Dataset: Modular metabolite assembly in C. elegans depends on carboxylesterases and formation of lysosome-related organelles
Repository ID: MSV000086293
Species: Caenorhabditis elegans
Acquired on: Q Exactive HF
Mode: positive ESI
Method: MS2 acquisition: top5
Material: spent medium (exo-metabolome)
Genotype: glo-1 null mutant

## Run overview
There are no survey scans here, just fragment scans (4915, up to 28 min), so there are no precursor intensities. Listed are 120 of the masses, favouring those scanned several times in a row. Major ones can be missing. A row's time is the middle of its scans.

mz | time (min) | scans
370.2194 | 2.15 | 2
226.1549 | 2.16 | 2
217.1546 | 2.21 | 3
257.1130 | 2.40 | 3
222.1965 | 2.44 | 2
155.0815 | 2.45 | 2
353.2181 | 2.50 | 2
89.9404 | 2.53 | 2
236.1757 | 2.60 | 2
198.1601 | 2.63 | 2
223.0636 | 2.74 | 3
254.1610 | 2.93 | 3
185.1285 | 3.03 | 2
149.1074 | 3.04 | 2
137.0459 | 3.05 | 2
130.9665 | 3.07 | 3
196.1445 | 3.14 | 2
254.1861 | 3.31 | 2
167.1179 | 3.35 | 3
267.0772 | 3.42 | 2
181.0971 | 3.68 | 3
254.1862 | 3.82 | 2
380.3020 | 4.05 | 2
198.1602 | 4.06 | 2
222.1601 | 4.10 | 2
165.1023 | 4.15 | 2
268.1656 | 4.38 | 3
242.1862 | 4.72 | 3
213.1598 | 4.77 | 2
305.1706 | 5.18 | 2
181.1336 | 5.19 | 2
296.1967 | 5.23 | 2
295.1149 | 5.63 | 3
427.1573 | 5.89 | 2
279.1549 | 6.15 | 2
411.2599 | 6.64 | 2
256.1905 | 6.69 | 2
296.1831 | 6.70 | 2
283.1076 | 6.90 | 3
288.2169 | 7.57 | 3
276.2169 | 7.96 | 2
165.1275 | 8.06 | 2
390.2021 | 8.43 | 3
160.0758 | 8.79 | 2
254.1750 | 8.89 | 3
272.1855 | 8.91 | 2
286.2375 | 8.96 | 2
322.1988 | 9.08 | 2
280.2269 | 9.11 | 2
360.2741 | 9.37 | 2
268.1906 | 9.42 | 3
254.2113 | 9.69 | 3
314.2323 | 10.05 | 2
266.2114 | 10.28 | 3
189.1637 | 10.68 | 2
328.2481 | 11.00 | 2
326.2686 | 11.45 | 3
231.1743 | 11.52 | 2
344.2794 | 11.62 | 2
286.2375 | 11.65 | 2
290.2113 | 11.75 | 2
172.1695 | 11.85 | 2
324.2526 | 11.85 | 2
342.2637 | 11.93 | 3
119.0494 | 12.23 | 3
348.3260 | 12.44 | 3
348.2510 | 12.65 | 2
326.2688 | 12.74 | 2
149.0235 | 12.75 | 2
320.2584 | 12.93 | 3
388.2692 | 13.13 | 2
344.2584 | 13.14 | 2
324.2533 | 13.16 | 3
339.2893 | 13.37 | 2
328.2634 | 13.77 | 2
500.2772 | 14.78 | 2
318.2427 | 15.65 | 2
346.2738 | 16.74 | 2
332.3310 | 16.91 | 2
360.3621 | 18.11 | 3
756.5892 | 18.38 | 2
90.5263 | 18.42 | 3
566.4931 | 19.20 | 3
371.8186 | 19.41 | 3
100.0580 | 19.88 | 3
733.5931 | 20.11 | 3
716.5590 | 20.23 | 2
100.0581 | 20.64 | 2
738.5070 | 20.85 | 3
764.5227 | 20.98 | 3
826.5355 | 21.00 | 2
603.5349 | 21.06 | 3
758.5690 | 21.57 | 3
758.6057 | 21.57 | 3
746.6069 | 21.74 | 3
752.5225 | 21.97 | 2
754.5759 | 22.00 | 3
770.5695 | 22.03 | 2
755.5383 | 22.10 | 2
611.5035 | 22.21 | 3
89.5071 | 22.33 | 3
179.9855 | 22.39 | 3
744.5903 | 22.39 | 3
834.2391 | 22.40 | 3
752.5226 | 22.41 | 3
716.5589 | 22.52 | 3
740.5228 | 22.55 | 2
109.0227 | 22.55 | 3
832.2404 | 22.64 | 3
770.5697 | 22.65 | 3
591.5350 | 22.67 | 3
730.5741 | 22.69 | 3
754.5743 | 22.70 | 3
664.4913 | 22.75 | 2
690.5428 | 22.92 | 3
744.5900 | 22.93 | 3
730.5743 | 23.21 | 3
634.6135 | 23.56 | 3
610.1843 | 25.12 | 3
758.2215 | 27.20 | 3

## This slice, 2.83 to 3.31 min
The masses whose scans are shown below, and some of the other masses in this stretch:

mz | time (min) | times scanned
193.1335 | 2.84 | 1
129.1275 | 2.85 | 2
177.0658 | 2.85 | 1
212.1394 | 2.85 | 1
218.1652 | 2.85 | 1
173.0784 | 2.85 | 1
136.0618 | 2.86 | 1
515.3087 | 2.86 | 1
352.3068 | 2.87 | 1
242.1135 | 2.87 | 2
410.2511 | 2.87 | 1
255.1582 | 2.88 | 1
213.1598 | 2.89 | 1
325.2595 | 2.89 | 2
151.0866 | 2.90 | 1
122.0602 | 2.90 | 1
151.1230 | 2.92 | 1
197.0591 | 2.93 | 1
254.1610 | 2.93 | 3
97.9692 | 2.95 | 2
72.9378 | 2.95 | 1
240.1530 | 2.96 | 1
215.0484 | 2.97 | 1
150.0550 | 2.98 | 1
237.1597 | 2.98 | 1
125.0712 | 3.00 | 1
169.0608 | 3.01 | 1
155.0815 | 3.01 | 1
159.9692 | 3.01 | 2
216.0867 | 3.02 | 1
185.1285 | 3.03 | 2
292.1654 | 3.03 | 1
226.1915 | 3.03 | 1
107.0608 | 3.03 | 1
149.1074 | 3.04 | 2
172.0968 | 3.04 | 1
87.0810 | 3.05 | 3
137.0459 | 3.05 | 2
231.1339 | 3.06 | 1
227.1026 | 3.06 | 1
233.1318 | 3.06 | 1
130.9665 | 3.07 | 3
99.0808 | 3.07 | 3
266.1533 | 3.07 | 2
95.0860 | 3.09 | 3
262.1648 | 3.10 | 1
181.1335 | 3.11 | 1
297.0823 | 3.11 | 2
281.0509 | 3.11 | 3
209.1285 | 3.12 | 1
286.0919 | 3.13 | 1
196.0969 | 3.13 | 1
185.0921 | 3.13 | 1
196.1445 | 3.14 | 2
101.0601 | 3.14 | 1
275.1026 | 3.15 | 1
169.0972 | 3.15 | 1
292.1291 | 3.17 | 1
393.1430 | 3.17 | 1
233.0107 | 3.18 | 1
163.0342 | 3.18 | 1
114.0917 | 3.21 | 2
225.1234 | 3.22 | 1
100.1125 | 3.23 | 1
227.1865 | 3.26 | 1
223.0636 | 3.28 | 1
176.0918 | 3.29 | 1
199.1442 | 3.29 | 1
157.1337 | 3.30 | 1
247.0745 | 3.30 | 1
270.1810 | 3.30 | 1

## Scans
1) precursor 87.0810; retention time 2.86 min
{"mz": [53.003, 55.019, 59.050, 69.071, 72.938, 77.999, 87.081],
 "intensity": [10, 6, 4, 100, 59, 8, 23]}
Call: Ion formula C5H11O+; adduct and structure open. Confidence 0.92.
Ranked candidates for C5H10O [M+H]+: Cyclopentanol, OC1CCCC1 (0.18); 2-methyl-3-buten-2-ol, C=CC(C)(C)O (0.05); 2-Methyltetrahydrofuran, CC1CCCO1 (0.05); 3-Methyl-3-buten-2-ol, (R)-, C=C(C)C(C)O (0.03); not listed (0.69)

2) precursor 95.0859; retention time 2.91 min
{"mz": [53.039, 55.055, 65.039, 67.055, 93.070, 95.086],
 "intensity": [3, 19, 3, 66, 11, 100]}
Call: Ion formula C7H11+; adduct and structure open. Confidence 1.00.
Ranked candidates for C7H12O [M+H-H2O]+: 2E,4Z-Heptadien-1-ol, CCC=CC=CCO (0.13); not listed (0.87)

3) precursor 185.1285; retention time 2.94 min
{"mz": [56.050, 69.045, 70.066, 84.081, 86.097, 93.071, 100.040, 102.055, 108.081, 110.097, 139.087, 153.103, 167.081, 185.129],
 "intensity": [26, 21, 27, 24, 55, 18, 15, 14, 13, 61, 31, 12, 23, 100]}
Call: Ion C9H17N2O2+, likely [M+H]+ of C9H16N2O2; structure open. Confidence 0.72.

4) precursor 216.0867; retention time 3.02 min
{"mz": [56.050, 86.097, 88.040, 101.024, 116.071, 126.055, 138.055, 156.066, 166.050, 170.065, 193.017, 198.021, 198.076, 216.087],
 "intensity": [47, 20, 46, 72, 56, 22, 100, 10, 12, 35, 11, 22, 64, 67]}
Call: Ion formula C9H14NO5+; adduct and structure open. Confidence 1.00. Class: Carboxylic acids and derivatives.

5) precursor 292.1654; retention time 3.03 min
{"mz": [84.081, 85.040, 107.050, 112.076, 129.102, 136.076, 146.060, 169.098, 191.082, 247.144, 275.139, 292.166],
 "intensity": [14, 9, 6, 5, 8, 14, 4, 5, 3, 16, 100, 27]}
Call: Fragments: 136.076 C8H10NO+, 84.081 C5H10N+. Ion C15H22N3O3+, likely [M+H]+ of C15H21N3O3; structure open.

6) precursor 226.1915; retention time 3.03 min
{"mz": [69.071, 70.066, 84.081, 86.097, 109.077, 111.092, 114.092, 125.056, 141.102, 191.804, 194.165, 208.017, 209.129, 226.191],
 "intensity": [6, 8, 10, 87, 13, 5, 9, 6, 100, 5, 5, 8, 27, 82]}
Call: Best ion formula, uncertain: C12H24N3O+. Confidence 0.66.

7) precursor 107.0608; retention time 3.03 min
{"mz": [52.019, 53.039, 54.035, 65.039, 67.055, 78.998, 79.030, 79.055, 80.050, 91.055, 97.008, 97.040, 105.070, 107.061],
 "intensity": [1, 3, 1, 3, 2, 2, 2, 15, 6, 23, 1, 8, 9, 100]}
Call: Best ion formula, uncertain: C6H7N2+.

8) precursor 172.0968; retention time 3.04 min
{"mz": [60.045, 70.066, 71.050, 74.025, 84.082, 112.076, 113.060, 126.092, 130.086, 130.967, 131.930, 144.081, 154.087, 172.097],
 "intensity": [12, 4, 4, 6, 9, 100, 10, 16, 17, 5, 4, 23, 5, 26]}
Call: Ion formula C8H14NO3+; adduct and structure open. Confidence 1.00.

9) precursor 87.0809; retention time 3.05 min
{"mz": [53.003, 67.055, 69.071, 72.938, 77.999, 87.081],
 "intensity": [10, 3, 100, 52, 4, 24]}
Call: Ion formula C5H11O+; adduct and structure open. Confidence 0.92.
Ranked candidates for C5H10O [M+H]+: Cyclopentanol, OC1CCCC1 (0.18); 2-methyl-3-buten-2-ol, C=CC(C)(C)O (0.05); 2-Methyltetrahydrofuran, CC1CCCO1 (0.05); 3-Methyl-3-buten-2-ol, (R)-, C=C(C)C(C)O (0.03); not listed (0.69)

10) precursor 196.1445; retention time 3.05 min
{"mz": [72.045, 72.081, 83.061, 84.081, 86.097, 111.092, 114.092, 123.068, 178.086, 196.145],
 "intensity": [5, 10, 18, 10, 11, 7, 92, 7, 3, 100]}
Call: Ion formula C10H18N3O+; adduct and structure open. Confidence 0.93.

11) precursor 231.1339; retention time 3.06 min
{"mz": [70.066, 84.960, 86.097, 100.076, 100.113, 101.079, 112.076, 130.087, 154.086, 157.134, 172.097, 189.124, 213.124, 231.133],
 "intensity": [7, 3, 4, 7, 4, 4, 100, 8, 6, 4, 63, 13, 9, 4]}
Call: Ion C10H19N2O4+, likely [M+H]+ of C10H18N2O4; structure open. Confidence 0.94. Class: Carboxylic acids and derivatives.

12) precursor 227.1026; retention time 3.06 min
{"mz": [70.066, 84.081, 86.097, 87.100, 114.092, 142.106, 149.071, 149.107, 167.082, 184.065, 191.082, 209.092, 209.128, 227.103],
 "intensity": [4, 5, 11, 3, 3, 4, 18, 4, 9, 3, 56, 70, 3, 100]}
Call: Ion C10H15N2O4+, likely [M+H]+ of C10H14N2O4; structure open. Confidence 0.82.

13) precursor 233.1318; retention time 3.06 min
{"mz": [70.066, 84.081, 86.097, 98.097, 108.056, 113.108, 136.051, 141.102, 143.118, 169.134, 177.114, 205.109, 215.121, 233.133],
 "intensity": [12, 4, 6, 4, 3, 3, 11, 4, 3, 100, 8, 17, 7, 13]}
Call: Fragments: 169.134 C9H17N2O+, 70.066 C4H8N+. Ion C10H21N2O2S+, likely [M+H]+ of C10H20N2O2S; structure open. Confidence 0.79. Class: Carboxylic acids and derivatives.

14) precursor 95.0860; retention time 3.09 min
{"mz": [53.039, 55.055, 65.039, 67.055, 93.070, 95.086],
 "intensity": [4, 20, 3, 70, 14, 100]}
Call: Ion formula C7H11+; adduct and structure open. Confidence 1.00.
Ranked candidates for C7H12O [M+H-H2O]+: 2E,4Z-Heptadien-1-ol, CCC=CC=CCO (0.13); not listed (0.87)

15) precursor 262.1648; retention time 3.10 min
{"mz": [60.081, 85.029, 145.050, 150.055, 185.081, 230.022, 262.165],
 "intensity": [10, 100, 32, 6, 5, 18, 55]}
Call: CAR 5:0;O, C12H23NO5, [M+H]+; acylcarnitine by its class-specific fragments. The places of the oxygens and of any double bond are not determined.

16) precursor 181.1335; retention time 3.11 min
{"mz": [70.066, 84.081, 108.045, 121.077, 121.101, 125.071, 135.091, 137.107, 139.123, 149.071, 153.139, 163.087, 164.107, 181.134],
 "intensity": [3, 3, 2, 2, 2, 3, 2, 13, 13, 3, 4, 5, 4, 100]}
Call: Fragments: 164.107 C10H14NO+, 153.139 C9H17N2+, 139.123 C8H15N2+, 137.107 C8H13N2+, 84.081 C5H10N+, 70.066 C4H8N+. Ion formula C10H17N2O+; adduct and structure open. Confidence 0.96.

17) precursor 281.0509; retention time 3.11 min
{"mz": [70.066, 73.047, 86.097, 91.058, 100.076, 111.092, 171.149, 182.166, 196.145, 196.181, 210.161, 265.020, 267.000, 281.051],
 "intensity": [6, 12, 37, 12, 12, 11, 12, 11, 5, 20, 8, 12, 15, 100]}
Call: Reads as siloxane background ion. This scan alone may not settle the call. Confidence 0.93.

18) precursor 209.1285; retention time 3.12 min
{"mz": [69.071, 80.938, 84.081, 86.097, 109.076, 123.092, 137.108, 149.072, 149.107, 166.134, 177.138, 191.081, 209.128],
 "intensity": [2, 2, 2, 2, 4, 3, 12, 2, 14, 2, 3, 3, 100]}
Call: Fragments: 149.107 C9H13N2+, 137.108 C8H13N2+. Ion formula C11H17N2O2+; adduct and structure open. Confidence 0.91.

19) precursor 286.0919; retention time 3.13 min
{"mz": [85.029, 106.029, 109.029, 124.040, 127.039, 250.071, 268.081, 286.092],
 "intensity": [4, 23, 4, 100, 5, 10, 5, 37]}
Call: Ion formula C12H16NO7+; adduct and structure open. Confidence 1.00. Class: Pyridines and derivatives.
Ranked candidates: Buchananine, O=C(OCC1OC(O)C(O)C(O)C1O)c1cccnc1 as [M+H]+ (0.25); O=CC(O)C(O)C(O)C(O)COC(=O)c1ccncc1 as [M+H]+ (0.06); O=CC(O)C(O)C(O)C(O)COC(=O)c1cccnc1 as [M+H]+ (0.05); N-Glucosylnicotinate, O=C(O)c1ccc[n+](C2OC(CO)C(O)C(O)C2O)c1 as [M]+ (0.03); not listed (0.61)

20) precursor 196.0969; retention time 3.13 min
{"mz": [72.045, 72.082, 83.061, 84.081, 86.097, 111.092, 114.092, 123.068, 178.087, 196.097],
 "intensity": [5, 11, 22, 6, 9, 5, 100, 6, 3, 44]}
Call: Ion formula C10H14NO3+; adduct and structure open. Confidence 0.98.

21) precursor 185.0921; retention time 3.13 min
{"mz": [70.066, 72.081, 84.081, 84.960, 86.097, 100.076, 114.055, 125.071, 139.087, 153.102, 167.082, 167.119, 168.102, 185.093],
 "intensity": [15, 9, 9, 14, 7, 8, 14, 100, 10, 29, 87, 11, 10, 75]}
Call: Ion C8H13N2O3+, likely [M+H]+ of C8H12N2O3; structure open. Confidence 0.70.

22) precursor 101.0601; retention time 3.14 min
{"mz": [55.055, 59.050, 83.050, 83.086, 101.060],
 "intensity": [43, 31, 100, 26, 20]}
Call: Ion C5H9O2+, likely [M+H]+ of C5H8O2; structure open. Confidence 0.98. Class: Lactones.
Ranked candidates for C5H8O2 [M+H]+: Gamma-Valerolactone, CC1CCC(=O)O1 (0.27); 4-ethyloxetan-2-one, CCC1CC(=O)O1 (0.04); 5-valerolactone, O=C1CCCCO1 (0.04); pent-2-enoic acid, CCC=CC(=O)O (0.04); not listed (0.61)

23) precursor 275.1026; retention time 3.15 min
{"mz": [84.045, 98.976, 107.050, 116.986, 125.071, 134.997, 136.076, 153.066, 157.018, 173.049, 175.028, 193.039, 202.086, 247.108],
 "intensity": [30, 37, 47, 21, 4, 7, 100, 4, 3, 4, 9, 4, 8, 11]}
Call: Fragment formulas: 153.066 C7H9N2O2+, 136.076 C8H10NO+, 107.050 C7H7O+, 84.045 C4H6NO+. Best ion formula, uncertain: C14H15N2O4+. Confidence 0.81.

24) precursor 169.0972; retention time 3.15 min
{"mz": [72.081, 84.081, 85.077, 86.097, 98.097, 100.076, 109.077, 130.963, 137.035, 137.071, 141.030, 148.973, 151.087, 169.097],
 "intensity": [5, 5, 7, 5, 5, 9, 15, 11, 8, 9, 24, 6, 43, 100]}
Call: Assigned ions: 151.087 C8H11N2O+, 109.077 C6H9N2+. Ion C8H13N2O2+, likely [M+H]+ of C8H12N2O2; structure open. Confidence 0.87.

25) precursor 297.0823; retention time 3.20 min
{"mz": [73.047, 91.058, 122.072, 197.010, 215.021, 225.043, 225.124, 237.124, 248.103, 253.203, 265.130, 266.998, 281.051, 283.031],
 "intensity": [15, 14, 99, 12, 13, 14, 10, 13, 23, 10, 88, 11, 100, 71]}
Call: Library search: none. Formula: undetermined. Fragments with one fitting formula: 122.072 C6H8N3+.

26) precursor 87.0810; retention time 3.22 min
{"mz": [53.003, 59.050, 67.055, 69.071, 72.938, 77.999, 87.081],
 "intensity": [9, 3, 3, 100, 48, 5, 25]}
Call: Ion formula C5H11O+; adduct and structure open. Confidence 0.92.
Ranked candidates for C5H10O [M+H]+: Cyclopentanol, OC1CCCC1 (0.18); 2-methyl-3-buten-2-ol, C=CC(C)(C)O (0.05); 2-Methyltetrahydrofuran, CC1CCCO1 (0.05); 3-Methyl-3-buten-2-ol, (R)-, C=C(C)C(C)O (0.03); not listed (0.69)

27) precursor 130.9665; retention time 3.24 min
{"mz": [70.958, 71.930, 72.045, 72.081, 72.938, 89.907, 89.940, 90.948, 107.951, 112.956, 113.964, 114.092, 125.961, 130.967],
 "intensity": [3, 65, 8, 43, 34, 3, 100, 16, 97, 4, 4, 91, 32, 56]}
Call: Reads as inorganic or metal-containing ion. Confidence 0.80.

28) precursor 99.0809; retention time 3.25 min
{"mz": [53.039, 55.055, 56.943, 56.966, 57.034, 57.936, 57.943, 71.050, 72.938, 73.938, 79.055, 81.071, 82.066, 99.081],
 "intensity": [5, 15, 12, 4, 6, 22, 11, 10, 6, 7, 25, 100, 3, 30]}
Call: Assigned product ions: 81.071 C6H9+, 71.050 C4H7O+, 57.034 C3H5O+, 55.055 C4H7+. Best ion formula, uncertain: C6H11O+. Confidence 0.87.
Ranked candidates for C6H10O [M+H]+: 4-hexen-3-one, CC=CC(=O)CC (0.15); Cyclohexanone, O=C1CCCCC1 (0.04); 3-methylcyclopentanone, CC1CCC(=O)C1 (0.03); not listed (0.78)

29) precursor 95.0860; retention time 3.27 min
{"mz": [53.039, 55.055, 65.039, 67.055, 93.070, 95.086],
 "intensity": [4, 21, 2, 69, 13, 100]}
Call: Fragments: 67.055 C5H7+, 55.055 C4H7+, 53.039 C4H5+. Ion formula C7H11+; adduct and structure open. Confidence 1.00.
Ranked candidates for C7H12O [M+H-H2O]+: 2E,4Z-Heptadien-1-ol, CCC=CC=CCO (0.13); not listed (0.87)

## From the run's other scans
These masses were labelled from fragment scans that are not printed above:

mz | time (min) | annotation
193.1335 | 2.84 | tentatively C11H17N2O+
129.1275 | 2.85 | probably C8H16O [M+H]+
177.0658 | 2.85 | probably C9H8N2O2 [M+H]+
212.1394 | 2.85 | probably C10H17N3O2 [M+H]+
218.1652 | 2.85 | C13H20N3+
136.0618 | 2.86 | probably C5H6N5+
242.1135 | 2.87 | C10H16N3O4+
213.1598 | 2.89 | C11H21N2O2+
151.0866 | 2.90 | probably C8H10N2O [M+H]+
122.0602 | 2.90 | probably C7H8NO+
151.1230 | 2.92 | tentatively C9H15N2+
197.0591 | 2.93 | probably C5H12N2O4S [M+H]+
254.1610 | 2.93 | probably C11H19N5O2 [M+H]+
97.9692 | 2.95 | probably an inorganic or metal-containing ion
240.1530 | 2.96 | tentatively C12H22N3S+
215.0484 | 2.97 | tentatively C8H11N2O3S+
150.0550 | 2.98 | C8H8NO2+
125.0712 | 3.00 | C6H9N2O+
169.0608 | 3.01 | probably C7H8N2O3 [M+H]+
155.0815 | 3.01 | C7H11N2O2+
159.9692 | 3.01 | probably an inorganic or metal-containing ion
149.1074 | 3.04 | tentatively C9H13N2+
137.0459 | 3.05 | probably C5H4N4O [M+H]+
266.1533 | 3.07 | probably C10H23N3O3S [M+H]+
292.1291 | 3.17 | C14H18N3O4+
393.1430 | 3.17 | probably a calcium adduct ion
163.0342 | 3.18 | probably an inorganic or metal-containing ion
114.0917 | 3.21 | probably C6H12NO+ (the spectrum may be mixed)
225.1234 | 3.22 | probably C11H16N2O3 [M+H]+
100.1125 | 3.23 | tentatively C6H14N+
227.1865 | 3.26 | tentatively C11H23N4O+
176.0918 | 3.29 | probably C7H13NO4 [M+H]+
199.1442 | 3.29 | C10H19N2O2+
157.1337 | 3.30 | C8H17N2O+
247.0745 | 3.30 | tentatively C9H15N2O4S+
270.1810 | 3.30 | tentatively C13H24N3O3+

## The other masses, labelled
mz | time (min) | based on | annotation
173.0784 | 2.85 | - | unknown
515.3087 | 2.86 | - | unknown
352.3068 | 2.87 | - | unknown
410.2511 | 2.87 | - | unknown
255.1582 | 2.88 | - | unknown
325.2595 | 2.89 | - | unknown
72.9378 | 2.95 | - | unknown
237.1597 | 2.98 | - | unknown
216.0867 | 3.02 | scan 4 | C9H14NO5+
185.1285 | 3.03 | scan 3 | probably C9H16N2O2 [M+H]+
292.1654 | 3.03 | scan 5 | probably C15H21N3O3 [M+H]+
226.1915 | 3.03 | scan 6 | tentatively C12H24N3O+
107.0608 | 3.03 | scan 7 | tentatively C6H7N2+
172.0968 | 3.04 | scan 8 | C8H14NO3+
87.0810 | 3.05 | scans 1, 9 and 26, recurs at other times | C5H11O+ (perhaps background, or a peak's tail)
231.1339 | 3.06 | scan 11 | probably C10H18N2O4 [M+H]+
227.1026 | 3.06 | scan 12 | probably C10H14N2O4 [M+H]+
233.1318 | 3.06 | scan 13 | probably C10H20N2O2S [M+H]+
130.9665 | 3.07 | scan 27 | probably an inorganic or metal-containing ion
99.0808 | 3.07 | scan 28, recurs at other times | tentatively C6H11O+ (perhaps background, or a peak's tail)
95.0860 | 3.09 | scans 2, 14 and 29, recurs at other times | C7H11+ (perhaps background, or a peak's tail)
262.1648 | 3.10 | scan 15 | CAR 5:0;O, C12H23NO5 [M+H]+
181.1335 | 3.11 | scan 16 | C10H17N2O+
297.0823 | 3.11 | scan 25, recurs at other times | unknown (perhaps background, or a peak's tail)
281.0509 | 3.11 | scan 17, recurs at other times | probably a siloxane background ion (perhaps background, or a peak's tail)
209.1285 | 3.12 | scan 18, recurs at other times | C11H17N2O2+ (perhaps background, or a peak's tail)
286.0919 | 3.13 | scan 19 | C12H16NO7+
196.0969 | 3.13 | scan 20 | C10H14NO3+
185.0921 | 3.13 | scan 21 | probably C8H12N2O3 [M+H]+
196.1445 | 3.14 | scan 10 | C10H18N3O+
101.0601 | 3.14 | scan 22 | probably C5H8O2 [M+H]+
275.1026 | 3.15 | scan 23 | tentatively C14H15N2O4+
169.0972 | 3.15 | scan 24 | probably C8H12N2O2 [M+H]+
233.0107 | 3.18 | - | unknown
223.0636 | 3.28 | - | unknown